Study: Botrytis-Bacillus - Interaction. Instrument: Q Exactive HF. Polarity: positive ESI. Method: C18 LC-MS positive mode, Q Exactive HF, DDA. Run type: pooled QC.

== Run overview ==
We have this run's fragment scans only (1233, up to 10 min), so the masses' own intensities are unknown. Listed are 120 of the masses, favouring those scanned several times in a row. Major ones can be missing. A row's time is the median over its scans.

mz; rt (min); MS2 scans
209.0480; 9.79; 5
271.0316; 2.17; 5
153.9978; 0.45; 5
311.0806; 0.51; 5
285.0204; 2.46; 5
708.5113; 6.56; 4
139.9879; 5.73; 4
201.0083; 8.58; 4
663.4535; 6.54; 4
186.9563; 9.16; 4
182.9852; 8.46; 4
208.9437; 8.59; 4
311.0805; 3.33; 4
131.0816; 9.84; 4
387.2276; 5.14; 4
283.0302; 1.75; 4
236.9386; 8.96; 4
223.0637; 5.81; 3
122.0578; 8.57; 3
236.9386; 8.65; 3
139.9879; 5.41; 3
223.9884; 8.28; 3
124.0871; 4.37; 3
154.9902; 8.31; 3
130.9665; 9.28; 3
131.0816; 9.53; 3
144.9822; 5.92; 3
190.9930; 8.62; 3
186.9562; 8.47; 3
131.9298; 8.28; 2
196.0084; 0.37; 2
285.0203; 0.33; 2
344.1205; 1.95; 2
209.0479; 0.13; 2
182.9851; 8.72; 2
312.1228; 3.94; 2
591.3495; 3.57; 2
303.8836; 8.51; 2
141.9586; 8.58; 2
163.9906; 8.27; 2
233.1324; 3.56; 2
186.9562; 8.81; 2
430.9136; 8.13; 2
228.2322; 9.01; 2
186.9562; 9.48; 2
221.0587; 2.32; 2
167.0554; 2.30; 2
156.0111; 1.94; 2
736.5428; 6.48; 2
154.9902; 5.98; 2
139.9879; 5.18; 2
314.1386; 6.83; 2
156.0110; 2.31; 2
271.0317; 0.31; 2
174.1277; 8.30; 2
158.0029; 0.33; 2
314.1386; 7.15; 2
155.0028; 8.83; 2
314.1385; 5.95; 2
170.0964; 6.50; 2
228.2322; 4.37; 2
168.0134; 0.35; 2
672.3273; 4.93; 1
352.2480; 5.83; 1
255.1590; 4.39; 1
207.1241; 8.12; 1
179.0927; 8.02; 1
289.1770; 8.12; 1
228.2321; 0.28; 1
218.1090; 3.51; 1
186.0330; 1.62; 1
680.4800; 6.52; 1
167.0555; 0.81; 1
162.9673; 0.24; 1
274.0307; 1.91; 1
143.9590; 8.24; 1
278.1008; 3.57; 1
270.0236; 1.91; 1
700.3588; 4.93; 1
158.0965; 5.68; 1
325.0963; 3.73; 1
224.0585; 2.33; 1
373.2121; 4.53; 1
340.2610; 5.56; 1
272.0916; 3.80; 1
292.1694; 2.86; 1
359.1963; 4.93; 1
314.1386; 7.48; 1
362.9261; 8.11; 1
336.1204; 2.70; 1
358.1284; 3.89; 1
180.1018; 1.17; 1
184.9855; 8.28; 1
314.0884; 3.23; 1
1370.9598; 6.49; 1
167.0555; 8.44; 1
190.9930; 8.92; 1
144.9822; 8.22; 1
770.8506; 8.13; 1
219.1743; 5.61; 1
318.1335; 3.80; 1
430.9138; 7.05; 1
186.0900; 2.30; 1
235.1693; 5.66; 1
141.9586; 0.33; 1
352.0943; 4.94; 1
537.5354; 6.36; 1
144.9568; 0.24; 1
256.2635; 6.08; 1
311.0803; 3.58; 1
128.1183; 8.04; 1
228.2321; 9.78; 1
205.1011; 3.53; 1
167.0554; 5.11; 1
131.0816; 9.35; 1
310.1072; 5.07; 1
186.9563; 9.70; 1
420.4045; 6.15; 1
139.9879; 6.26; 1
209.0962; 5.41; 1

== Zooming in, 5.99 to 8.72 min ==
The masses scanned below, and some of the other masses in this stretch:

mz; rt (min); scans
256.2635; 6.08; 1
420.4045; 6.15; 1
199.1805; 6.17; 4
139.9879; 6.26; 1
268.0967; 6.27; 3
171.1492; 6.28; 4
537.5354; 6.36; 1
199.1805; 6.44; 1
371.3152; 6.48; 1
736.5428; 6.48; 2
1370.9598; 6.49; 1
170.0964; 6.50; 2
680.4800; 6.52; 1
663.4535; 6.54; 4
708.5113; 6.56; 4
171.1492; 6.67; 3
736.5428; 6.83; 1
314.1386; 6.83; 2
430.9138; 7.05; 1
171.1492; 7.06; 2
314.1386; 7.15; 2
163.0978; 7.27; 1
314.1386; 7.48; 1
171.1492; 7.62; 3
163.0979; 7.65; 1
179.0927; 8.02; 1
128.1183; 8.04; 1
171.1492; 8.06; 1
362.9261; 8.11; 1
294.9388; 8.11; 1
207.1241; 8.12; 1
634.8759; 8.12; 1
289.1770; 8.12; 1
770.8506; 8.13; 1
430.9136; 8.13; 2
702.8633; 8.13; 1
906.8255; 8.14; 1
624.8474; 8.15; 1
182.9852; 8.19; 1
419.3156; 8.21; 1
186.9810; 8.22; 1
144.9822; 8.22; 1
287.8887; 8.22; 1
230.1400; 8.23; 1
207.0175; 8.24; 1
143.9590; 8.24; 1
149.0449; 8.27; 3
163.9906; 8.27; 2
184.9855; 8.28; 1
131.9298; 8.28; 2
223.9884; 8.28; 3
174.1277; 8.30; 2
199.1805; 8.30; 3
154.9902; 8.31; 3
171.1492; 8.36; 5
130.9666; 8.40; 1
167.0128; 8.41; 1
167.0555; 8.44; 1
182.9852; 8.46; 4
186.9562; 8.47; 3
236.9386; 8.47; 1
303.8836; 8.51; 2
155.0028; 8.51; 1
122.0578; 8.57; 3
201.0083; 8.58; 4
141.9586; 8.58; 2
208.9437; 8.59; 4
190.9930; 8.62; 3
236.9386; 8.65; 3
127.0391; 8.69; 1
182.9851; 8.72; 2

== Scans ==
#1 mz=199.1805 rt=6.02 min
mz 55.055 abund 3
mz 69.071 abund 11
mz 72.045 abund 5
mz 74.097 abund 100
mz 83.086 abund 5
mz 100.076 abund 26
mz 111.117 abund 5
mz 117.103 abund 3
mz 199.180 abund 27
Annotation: Likely formula C11H22N2O ([M+H]+, ion C11H23N2O+). Estimated probability 0.96. Class: Organic carbonic acids and derivatives.
Chance of each structure for C11H22N2O [M+H]+:
- 3-cyclohexyl-1,1-diethylurea, CCN(CC)C(=O)NC1CCCCC1: 0.20
- not listed: 0.80
Annotated peaks:
- 69.071 = C5H9+
- 72.045 = C3H6NO+
- 74.097 = C4H12N+
- 83.086 = C6H11+
- 100.076 = C5H10NO+ (C6H13N lost)
- 111.117 = C8H15+ (C3H8N2O lost)
- 199.180 = C11H23N2O+ (precursor)

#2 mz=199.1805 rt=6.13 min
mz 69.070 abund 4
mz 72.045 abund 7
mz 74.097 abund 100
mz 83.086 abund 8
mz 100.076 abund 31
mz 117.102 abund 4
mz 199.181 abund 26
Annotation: Likely formula C11H22N2O ([M+H]+, ion C11H23N2O+). Estimated probability 0.96. Class: Organic carbonic acids and derivatives.
Chance of each structure for C11H22N2O [M+H]+:
- 3-cyclohexyl-1,1-diethylurea, CCN(CC)C(=O)NC1CCCCC1: 0.20
- not listed: 0.80
Annotated peaks:
- 72.045 = C3H6NO+
- 74.097 = C4H12N+
- 83.086 = C6H11+
- 100.076 = C5H10NO+ (C6H13N lost)
- 199.181 = C11H23N2O+ (precursor)

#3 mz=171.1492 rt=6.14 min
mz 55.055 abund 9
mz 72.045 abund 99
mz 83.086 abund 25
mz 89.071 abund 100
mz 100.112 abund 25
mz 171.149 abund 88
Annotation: Likely formula C9H18N2O ([M+H]+, ion C9H19N2O+). Estimated probability 0.95.
Chance of each structure for C9H18N2O [M+H]+:
- 3-Cyclohexyl-1,1-dimethylurea, CN(C)C(=O)NC1CCCCC1: 0.27
- 3-(cyclohexylamino)propanamide, NC(=O)CCNC1CCCCC1: 0.03
- not listed: 0.70
Annotated peaks:
- 55.055 = C4H7+
- 72.045 = C3H6NO+ (C6H13N lost)
- 83.086 = C6H11+ (C3H8N2O lost)
- 89.071 = C3H9N2O+ (C6H10 lost)
- 100.112 = C6H14N+ (C3H5NO lost)
- 171.149 = C9H19N2O+ (precursor)

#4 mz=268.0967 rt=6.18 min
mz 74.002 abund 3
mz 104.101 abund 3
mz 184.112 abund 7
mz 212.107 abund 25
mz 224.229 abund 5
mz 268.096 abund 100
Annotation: The ion is C16H14NO3+. Estimated probability 0.92.
Annotated peaks:
- 184.112 = C13H14N+ (C3O3 lost)
- 212.107 = C14H14NO+ (C2O2 lost)
- 268.096 = C16H14NO3+ (precursor)

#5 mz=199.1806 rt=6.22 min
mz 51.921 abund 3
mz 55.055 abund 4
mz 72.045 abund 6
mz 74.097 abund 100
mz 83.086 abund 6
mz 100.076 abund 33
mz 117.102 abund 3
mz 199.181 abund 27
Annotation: Likely formula C11H22N2O ([M+H]+, ion C11H23N2O+). Estimated probability 0.96.
Chance of each structure for C11H22N2O [M+H]+:
- 3-cyclohexyl-1,1-diethylurea, CCN(CC)C(=O)NC1CCCCC1: 0.20
- not listed: 0.80
Annotated peaks:
- 55.055 = C4H7+
- 72.045 = C3H6NO+
- 74.097 = C4H12N+
- 83.086 = C6H11+
- 100.076 = C5H10NO+ (C6H13N lost)
- 199.181 = C11H23N2O+ (precursor)

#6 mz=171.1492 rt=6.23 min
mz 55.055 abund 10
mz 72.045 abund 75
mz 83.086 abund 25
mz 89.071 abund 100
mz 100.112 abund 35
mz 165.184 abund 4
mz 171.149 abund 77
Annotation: Likely formula C9H18N2O ([M+H]+, ion C9H19N2O+). Estimated probability 0.93.
Annotated peaks:
- 55.055 = C4H7+
- 72.045 = C3H6NO+ (C6H13N lost)
- 83.086 = C6H11+ (C3H8N2O lost)
- 89.071 = C3H9N2O+ (C6H10 lost)
- 100.112 = C6H14N+ (C3H5NO lost)
- 171.149 = C9H19N2O+ (precursor)

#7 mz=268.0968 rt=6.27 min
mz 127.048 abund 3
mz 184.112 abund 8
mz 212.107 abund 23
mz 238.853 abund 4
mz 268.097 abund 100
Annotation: The ion is C16H14NO3+. Estimated probability 0.92.
Annotated peaks:
- 184.112 = C13H14N+ (C3O3 lost)
- 212.107 = C14H14NO+ (C2O2 lost)
- 268.097 = C16H14NO3+ (precursor)

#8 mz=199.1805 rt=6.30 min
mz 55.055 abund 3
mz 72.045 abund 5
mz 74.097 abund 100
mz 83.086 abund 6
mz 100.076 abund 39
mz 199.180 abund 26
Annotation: Likely formula C11H22N2O ([M+H]+, ion C11H23N2O+). Estimated probability 0.96.
Chance of each structure for C11H22N2O [M+H]+:
- 3-cyclohexyl-1,1-diethylurea, CCN(CC)C(=O)NC1CCCCC1: 0.20
- not listed: 0.80
Annotated peaks:
- 72.045 = C3H6NO+
- 74.097 = C4H12N+
- 83.086 = C6H11+
- 100.076 = C5H10NO+ (C6H13N lost)
- 199.180 = C11H23N2O+ (precursor)

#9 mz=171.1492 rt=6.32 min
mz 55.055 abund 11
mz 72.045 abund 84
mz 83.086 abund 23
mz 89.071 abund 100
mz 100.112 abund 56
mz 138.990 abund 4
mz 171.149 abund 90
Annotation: Likely formula C9H18N2O ([M+H]+, ion C9H19N2O+). Estimated probability 0.93.
Annotated peaks:
- 55.055 = C4H7+
- 72.045 = C3H6NO+ (C6H13N lost)
- 83.086 = C6H11+ (C3H8N2O lost)
- 89.071 = C3H9N2O+ (C6H10 lost)
- 100.112 = C6H14N+ (C3H5NO lost)
- 171.149 = C9H19N2O+ (precursor)

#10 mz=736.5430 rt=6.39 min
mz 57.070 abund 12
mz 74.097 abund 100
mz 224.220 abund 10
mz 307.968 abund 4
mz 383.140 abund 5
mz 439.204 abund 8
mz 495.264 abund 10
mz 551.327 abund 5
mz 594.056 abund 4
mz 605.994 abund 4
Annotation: Best ion formula, uncertain: C51H71NNaO+. This scan alone may not settle the call. Estimated probability 0.82.
Annotated peaks:
- 57.070 = C4H9+
- 74.097 = C4H12N+
- 383.140 = C27H20NaO+
- 439.204 = C31H28NaO+
- 551.327 = C39H44NaO+

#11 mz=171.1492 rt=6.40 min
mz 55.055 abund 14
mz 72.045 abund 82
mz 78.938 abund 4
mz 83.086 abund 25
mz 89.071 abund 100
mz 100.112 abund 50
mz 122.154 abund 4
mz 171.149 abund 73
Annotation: Likely formula C9H18N2O ([M+H]+, ion C9H19N2O+). Estimated probability 0.92.
Annotated peaks:
- 55.055 = C4H7+
- 72.045 = C3H6NO+ (C6H13N lost)
- 83.086 = C6H11+ (C3H8N2O lost)
- 89.071 = C3H9N2O+ (C6H10 lost)
- 100.112 = C6H14N+ (C3H5NO lost)
- 171.149 = C9H19N2O+ (precursor)

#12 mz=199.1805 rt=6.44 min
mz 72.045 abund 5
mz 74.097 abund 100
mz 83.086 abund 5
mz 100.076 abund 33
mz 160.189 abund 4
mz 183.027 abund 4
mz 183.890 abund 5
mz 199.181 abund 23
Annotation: Likely formula C11H22N2O ([M+H]+, ion C11H23N2O+). Estimated probability 0.95. Class: Organic carbonic acids and derivatives.
Chance of each structure for C11H22N2O [M+H]+:
- 3-cyclohexyl-1,1-diethylurea, CCN(CC)C(=O)NC1CCCCC1: 0.20
- not listed: 0.80
Annotated peaks:
- 72.045 = C3H6NO+
- 74.097 = C4H12N+
- 83.086 = C6H11+
- 100.076 = C5H10NO+ (C6H13N lost)
- 199.181 = C11H23N2O+ (precursor)

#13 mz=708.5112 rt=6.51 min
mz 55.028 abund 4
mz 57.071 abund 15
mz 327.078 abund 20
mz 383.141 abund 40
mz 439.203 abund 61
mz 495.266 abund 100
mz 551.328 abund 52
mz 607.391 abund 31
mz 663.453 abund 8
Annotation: Tentative formulas, best first: C44H71NO4P+, score 0.17. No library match.

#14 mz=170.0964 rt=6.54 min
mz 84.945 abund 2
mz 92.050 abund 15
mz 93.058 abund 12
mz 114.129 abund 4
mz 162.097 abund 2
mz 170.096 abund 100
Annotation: The ion is C12H12N+. Estimated probability 1.00.
Annotated peaks:
- 92.050 = C6H6N+ (C6H6 lost)
- 93.058 = C6H7N+•
- 170.096 = C12H12N+ (precursor)

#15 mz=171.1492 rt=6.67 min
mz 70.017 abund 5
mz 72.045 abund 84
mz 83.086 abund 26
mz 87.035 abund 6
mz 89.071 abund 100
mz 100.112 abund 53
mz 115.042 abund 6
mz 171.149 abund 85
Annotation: Likely formula C9H18N2O ([M+H]+, ion C9H19N2O+). Estimated probability 0.92.
Annotated peaks:
- 72.045 = C3H6NO+ (C6H13N lost)
- 83.086 = C6H11+ (C3H8N2O lost)
- 89.071 = C3H9N2O+ (C6H10 lost)
- 100.112 = C6H14N+ (C3H5NO lost)
- 171.149 = C9H19N2O+ (precursor)

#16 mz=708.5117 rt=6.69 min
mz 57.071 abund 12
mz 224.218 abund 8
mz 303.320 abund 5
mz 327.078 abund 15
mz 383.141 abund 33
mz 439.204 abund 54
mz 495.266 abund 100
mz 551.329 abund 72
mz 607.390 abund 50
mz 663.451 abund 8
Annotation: Tentative formulas, best first: C44H71NO4P+, score 0.22. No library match.

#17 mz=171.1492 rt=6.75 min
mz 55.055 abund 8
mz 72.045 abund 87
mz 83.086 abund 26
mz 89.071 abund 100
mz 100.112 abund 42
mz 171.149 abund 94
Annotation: Likely formula C9H18N2O ([M+H]+, ion C9H19N2O+). Estimated probability 0.93.
Annotated peaks:
- 55.055 = C4H7+
- 72.045 = C3H6NO+ (C6H13N lost)
- 83.086 = C6H11+ (C3H8N2O lost)
- 89.071 = C3H9N2O+ (C6H10 lost)
- 100.112 = C6H14N+ (C3H5NO lost)
- 171.149 = C9H19N2O+ (precursor)

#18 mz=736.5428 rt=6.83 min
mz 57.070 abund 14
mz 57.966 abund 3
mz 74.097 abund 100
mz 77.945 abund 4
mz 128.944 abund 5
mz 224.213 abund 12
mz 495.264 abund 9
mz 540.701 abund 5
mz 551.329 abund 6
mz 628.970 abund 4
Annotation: Best ion formula, uncertain: C51H71NNaO+. This scan alone may not settle the call. Estimated probability 0.70.
Annotated peaks:
- 57.070 = C4H9+
- 74.097 = C4H12N+
- 551.329 = C39H44NaO+

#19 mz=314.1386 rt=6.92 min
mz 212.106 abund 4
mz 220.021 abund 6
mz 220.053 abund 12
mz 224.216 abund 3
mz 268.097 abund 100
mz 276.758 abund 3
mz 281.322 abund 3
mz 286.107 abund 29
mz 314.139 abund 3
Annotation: Tentatively Coumarin 314, CCOC(=O)c1cc2cc3c4c(c2oc1=O)CCCN4CCC3 (C18H19NO4, [M+H]+). Estimated probability 0.67. Class: Coumarins and derivatives.
Chance of each structure for C18H19NO4 [M+H]+:
- Coumarin 314, CCOC(=O)c1cc2cc3c4c(c2oc1=O)CCCN4CCC3: 0.67
- not listed: 0.33
Annotated peaks:
- 268.097 = C16H14NO3+ (C2H6O lost)
- 286.107 = C16H16NO4+ (C2H4 lost)
- 314.139 = C18H20NO4+ (precursor)

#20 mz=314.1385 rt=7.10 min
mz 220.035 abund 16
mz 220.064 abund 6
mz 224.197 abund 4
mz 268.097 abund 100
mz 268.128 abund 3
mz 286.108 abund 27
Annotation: [M+H]+ of C18H19NO4; probably Coumarin 314, CCOC(=O)c1cc2cc3c4c(c2oc1=O)CCCN4CCC3 or a near isomer. Estimated probability 0.71.
Chance of each structure for C18H19NO4 [M+H]+:
- Coumarin 314, CCOC(=O)c1cc2cc3c4c(c2oc1=O)CCCN4CCC3: 0.41
- not listed: 0.59
Annotated peaks:
- 268.097 = C16H14NO3+ (C2H6O lost)
- 286.108 = C16H16NO4+ (C2H4 lost)

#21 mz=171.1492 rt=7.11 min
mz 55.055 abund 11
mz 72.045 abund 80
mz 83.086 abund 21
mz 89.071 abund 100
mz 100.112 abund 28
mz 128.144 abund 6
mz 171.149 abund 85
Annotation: Likely formula C9H18N2O ([M+H]+, ion C9H19N2O+). Estimated probability 0.89.
Chance of each structure for C9H18N2O [M+H]+:
- 3-Cyclohexyl-1,1-dimethylurea, CN(C)C(=O)NC1CCCCC1: 0.28
- not listed: 0.72
Annotated peaks:
- 55.055 = C4H7+
- 72.045 = C3H6NO+ (C6H13N lost)
- 83.086 = C6H11+ (C3H8N2O lost)
- 89.071 = C3H9N2O+ (C6H10 lost)
- 100.112 = C6H14N+ (C3H5NO lost)
- 128.144 = C8H18N+ (HNCO lost)
- 171.149 = C9H19N2O+ (precursor)

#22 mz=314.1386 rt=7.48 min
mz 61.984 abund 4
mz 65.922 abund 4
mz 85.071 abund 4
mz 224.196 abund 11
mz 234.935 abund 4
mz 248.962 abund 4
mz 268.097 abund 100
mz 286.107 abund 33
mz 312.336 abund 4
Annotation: Likely Coumarin 314, CCOC(=O)c1cc2cc3c4c(c2oc1=O)CCCN4CCC3 (C18H19NO4, [M+H]+). Estimated probability 0.81.
Chance of each structure for C18H19NO4 [M+H]+:
- Coumarin 314, CCOC(=O)c1cc2cc3c4c(c2oc1=O)CCCN4CCC3: 0.81
- CCOC(=O)c1c(-c2ccccc2)c(C(C)=O)c(=O)n(C)c1C: 0.09
- not listed: 0.10
Annotated peaks:
- 268.097 = C16H14NO3+ (C2H6O lost)
- 286.107 = C16H16NO4+ (C2H4 lost)

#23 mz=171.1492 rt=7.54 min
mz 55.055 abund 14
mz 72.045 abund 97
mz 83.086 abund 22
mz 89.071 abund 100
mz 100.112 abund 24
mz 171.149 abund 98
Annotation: Likely formula C9H18N2O ([M+H]+, ion C9H19N2O+). Estimated probability 0.89.
Chance of each structure for C9H18N2O [M+H]+:
- 3-Cyclohexyl-1,1-dimethylurea, CN(C)C(=O)NC1CCCCC1: 0.28
- not listed: 0.72
Annotated peaks:
- 55.055 = C4H7+
- 72.045 = C3H6NO+ (C6H13N lost)
- 83.086 = C6H11+ (C3H8N2O lost)
- 89.071 = C3H9N2O+ (C6H10 lost)
- 100.112 = C6H14N+ (C3H5NO lost)
- 171.149 = C9H19N2O+ (precursor)

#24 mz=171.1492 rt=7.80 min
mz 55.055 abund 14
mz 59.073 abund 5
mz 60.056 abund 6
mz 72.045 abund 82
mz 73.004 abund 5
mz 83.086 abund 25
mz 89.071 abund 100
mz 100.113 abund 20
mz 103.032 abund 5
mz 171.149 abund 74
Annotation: Likely formula C9H18N2O ([M+H]+, ion C9H19N2O+). Estimated probability 0.88.
Chance of each structure for C9H18N2O [M+H]+:
- 3-Cyclohexyl-1,1-dimethylurea, CN(C)C(=O)NC1CCCCC1: 0.27
- not listed: 0.73
Annotated peaks:
- 55.055 = C4H7+
- 72.045 = C3H6NO+ (C6H13N lost)
- 83.086 = C6H11+ (C3H8N2O lost)
- 89.071 = C3H9N2O+ (C6H10 lost)
- 100.113 = C6H14N+ (C3H5NO lost)
- 171.149 = C9H19N2O+ (precursor)

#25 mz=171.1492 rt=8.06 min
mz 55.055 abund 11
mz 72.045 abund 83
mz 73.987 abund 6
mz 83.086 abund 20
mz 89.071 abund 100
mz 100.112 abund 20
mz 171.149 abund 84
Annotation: Likely formula C9H18N2O ([M+H]+, ion C9H19N2O+). Estimated probability 0.89.
Chance of each structure for C9H18N2O [M+H]+:
- 3-Cyclohexyl-1,1-dimethylurea, CN(C)C(=O)NC1CCCCC1: 0.28
- not listed: 0.72
Annotated peaks:
- 55.055 = C4H7+
- 72.045 = C3H6NO+ (C6H13N lost)
- 83.086 = C6H11+ (C3H8N2O lost)
- 89.071 = C3H9N2O+ (C6H10 lost)
- 100.112 = C6H14N+ (C3H5NO lost)
- 171.149 = C9H19N2O+ (precursor)

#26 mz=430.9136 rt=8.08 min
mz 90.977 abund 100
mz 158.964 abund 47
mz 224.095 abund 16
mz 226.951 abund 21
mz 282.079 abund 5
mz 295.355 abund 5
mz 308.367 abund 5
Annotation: Likely salt cluster ion. Estimated probability 0.84.

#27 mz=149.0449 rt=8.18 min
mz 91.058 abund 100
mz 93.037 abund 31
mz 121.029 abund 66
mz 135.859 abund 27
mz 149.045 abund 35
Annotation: Best ion formula, uncertain: C6H13S2+.

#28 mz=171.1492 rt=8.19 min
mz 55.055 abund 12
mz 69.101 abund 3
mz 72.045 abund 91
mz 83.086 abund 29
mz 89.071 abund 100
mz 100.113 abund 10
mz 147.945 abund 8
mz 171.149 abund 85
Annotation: Likely formula C9H18N2O ([M+H]+, ion C9H19N2O+). Estimated probability 0.90.
Chance of each structure for C9H18N2O [M+H]+:
- 3-Cyclohexyl-1,1-dimethylurea, CN(C)C(=O)NC1CCCCC1: 0.28
- not listed: 0.72
Annotated peaks:
- 55.055 = C4H7+
- 72.045 = C3H6NO+ (C6H13N lost)
- 83.086 = C6H11+ (C3H8N2O lost)
- 89.071 = C3H9N2O+ (C6H10 lost)
- 100.113 = C6H14N+ (C3H5NO lost)
- 171.149 = C9H19N2O+ (precursor)

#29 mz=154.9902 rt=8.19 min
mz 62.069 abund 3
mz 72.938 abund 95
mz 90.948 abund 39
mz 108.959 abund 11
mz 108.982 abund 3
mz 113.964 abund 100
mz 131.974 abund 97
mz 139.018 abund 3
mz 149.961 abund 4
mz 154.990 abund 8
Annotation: Likely inorganic or metal-containing ion. Estimated probability 0.80.

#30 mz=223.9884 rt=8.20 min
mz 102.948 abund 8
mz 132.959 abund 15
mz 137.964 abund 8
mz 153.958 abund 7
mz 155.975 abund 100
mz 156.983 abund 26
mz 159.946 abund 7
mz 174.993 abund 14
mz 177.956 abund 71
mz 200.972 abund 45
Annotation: Likely inorganic or metal-containing ion. Estimated probability 0.80.

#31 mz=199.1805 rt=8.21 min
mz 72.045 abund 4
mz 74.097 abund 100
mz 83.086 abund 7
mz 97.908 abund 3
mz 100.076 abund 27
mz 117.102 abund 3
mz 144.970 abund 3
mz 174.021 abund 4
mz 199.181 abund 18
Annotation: Likely formula C11H22N2O ([M+H]+, ion C11H23N2O+). Estimated probability 0.95.
Chance of each structure for C11H22N2O [M+H]+:
- 3-cyclohexyl-1,1-diethylurea, CCN(CC)C(=O)NC1CCCCC1: 0.20
- not listed: 0.80
Annotated peaks:
- 74.097 = C4H12N+
- 83.086 = C6H11+
- 100.076 = C5H10NO+ (C6H13N lost)
- 199.181 = C11H23N2O+ (precursor)

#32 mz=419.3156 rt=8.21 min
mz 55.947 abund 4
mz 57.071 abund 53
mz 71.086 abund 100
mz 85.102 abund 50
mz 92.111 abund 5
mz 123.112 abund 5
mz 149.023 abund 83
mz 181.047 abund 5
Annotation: Likely formula C26H42O4 ([M+H]+, ion C26H43O4+). Estimated probability 0.97. Class: Benzene and substituted derivatives.
Annotated peaks:
- 57.071 = C4H9+
- 71.086 = C5H11+
- 85.102 = C6H13+
- 149.023 = C8H5O3+

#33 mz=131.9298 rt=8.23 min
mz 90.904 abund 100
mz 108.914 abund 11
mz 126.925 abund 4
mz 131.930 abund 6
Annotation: Likely inorganic or metal-containing ion. Estimated probability 0.80.

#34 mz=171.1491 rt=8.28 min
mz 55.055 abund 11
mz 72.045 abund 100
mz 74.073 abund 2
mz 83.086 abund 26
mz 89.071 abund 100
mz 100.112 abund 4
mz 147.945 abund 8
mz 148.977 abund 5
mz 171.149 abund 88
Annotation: Likely formula C9H18N2O ([M+H]+, ion C9H19N2O+). Estimated probability 0.90.
Chance of each structure for C9H18N2O [M+H]+:
- 3-Cyclohexyl-1,1-dimethylurea, CN(C)C(=O)NC1CCCCC1: 0.28
- not listed: 0.72
Annotated peaks:
- 55.055 = C4H7+
- 72.045 = C3H6NO+ (C6H13N lost)
- 83.086 = C6H11+ (C3H8N2O lost)
- 89.071 = C3H9N2O+ (C6H10 lost)
- 100.112 = C6H14N+ (C3H5NO lost)
- 171.149 = C9H19N2O+ (precursor)

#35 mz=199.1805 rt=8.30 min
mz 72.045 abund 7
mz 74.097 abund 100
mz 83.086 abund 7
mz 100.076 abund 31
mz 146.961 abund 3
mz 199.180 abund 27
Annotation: Likely formula C11H22N2O ([M+H]+, ion C11H23N2O+). Estimated probability 0.96.
Chance of each structure for C11H22N2O [M+H]+:
- 3-cyclohexyl-1,1-diethylurea, CCN(CC)C(=O)NC1CCCCC1: 0.20
- not listed: 0.80
Annotated peaks:
- 72.045 = C3H6NO+
- 74.097 = C4H12N+
- 83.086 = C6H11+
- 100.076 = C5H10NO+ (C6H13N lost)
- 199.180 = C11H23N2O+ (precursor)

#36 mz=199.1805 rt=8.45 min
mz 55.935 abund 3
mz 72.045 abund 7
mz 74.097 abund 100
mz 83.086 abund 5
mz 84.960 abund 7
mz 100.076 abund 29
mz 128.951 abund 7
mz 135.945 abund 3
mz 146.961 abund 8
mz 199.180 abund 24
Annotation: Likely formula C11H22N2O ([M+H]+, ion C11H23N2O+). Estimated probability 0.97. Class: Organic carbonic acids and derivatives.
Chance of each structure for C11H22N2O [M+H]+:
- 3-cyclohexyl-1,1-diethylurea, CCN(CC)C(=O)NC1CCCCC1: 0.18
- not listed: 0.82
Annotated peaks:
- 72.045 = C3H6NO+
- 74.097 = C4H12N+
- 83.086 = C6H11+
- 100.076 = C5H10NO+ (C6H13N lost)
- 199.180 = C11H23N2O+ (precursor)

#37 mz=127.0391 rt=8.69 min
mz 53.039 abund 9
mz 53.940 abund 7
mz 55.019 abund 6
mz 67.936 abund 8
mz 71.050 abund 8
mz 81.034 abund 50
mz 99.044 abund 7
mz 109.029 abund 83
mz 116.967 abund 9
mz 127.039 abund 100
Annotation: The ion is C6H7O3+. Estimated probability 1.00.
Annotated peaks:
- 53.039 = C4H5+ (C2H2O3 lost)
- 55.019 = C3H3O+ (C3H4O2 lost)
- 71.050 = C4H7O+ (C2O2 lost)
- 81.034 = C5H5O+ (CH2O2 lost)
- 99.044 = C5H7O2+ (CO lost)
- 109.029 = C6H5O2+ (H2O lost)
- 127.039 = C6H7O3+ (precursor)

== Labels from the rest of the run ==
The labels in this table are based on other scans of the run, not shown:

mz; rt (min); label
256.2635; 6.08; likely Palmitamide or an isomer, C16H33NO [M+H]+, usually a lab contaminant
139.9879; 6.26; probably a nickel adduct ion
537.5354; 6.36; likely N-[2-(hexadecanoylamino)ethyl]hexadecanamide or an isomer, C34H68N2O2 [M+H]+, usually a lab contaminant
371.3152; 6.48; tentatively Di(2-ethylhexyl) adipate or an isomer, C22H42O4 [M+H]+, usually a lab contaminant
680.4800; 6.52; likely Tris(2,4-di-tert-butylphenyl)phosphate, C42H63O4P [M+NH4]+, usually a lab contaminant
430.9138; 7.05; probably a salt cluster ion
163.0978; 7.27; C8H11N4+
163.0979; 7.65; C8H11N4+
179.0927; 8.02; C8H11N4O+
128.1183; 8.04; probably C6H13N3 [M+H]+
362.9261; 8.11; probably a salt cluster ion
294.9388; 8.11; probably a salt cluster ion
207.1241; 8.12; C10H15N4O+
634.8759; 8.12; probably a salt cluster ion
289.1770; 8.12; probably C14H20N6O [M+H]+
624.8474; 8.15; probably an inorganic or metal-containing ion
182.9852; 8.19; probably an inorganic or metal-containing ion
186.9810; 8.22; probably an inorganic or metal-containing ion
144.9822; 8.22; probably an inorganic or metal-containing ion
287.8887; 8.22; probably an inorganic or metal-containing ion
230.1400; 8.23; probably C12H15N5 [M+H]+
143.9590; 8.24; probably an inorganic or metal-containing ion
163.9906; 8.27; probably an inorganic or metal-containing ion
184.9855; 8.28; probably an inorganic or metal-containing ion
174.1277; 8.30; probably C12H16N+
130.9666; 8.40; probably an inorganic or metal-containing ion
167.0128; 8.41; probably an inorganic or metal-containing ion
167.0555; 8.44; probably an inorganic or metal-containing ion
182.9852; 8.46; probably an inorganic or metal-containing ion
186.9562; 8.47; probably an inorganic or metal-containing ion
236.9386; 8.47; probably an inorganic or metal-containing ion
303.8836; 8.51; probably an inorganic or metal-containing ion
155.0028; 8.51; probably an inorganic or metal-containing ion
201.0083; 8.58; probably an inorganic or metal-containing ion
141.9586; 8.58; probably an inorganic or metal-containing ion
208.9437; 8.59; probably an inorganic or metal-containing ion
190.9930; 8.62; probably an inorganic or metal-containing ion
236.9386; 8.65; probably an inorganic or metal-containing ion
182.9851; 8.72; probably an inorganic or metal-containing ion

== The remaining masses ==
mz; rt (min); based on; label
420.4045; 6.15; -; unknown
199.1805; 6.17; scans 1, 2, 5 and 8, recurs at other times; probably C11H22N2O [M+H]+ (perhaps background, or a peak's tail)
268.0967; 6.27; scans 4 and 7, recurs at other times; C16H14NO3+ (perhaps background, or a peak's tail)
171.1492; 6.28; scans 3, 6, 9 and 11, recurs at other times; probably C9H18N2O [M+H]+ (perhaps background, or a peak's tail)
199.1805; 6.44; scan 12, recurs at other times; probably C11H22N2O [M+H]+ (perhaps background, or a peak's tail)
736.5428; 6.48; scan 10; tentatively C51H71NNaO+
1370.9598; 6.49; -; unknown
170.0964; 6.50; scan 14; C12H12N+
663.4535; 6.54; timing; probably [M+H]+ of the molecule that gives 680.4800 (likely Tris(2,4-di-tert-butylphenyl)phosphate), usually a lab contaminant
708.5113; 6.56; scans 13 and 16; unknown
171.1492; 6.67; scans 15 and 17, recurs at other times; probably C9H18N2O [M+H]+ (perhaps background, or a peak's tail)
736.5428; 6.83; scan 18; tentatively C51H71NNaO+
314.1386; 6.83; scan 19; tentatively Coumarin 314, C18H19NO4 [M+H]+, usually a lab contaminant
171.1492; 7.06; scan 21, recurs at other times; probably C9H18N2O [M+H]+ (perhaps background, or a peak's tail)
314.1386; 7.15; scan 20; likely Coumarin 314 or an isomer, C18H19NO4 [M+H]+, usually a lab contaminant
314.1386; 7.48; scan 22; likely Coumarin 314, C18H19NO4 [M+H]+, usually a lab contaminant
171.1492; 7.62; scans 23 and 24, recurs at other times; probably C9H18N2O [M+H]+ (perhaps background, or a peak's tail)
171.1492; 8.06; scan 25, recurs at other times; probably C9H18N2O [M+H]+ (perhaps background, or a peak's tail)
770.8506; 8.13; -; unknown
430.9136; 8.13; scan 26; probably a salt cluster ion
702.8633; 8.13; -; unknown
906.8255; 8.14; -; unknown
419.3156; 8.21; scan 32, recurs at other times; probably C26H42O4 [M+H]+ (perhaps background, or a peak's tail)
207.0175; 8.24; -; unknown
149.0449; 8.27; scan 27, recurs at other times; tentatively C6H13S2+ (perhaps background, or a peak's tail)
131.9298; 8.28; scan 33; probably an inorganic or metal-containing ion
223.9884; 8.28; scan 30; probably an inorganic or metal-containing ion
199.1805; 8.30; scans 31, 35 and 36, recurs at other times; probably C11H22N2O [M+H]+ (perhaps background, or a peak's tail)
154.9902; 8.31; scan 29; probably an inorganic or metal-containing ion
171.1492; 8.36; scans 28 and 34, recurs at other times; probably C9H18N2O [M+H]+ (perhaps background, or a peak's tail)
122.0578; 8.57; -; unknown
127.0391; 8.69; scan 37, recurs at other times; C6H7O3+ (perhaps background, or a peak's tail)

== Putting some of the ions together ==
- At 6.52 min, 2 masses probably come from one molecule, likely Tris(2,4-di-tert-butylphenyl)phosphate (C42H63O4P), usually a lab contaminant: 680.4800 [M+NH4]+ and 663.4535 [M+H]+.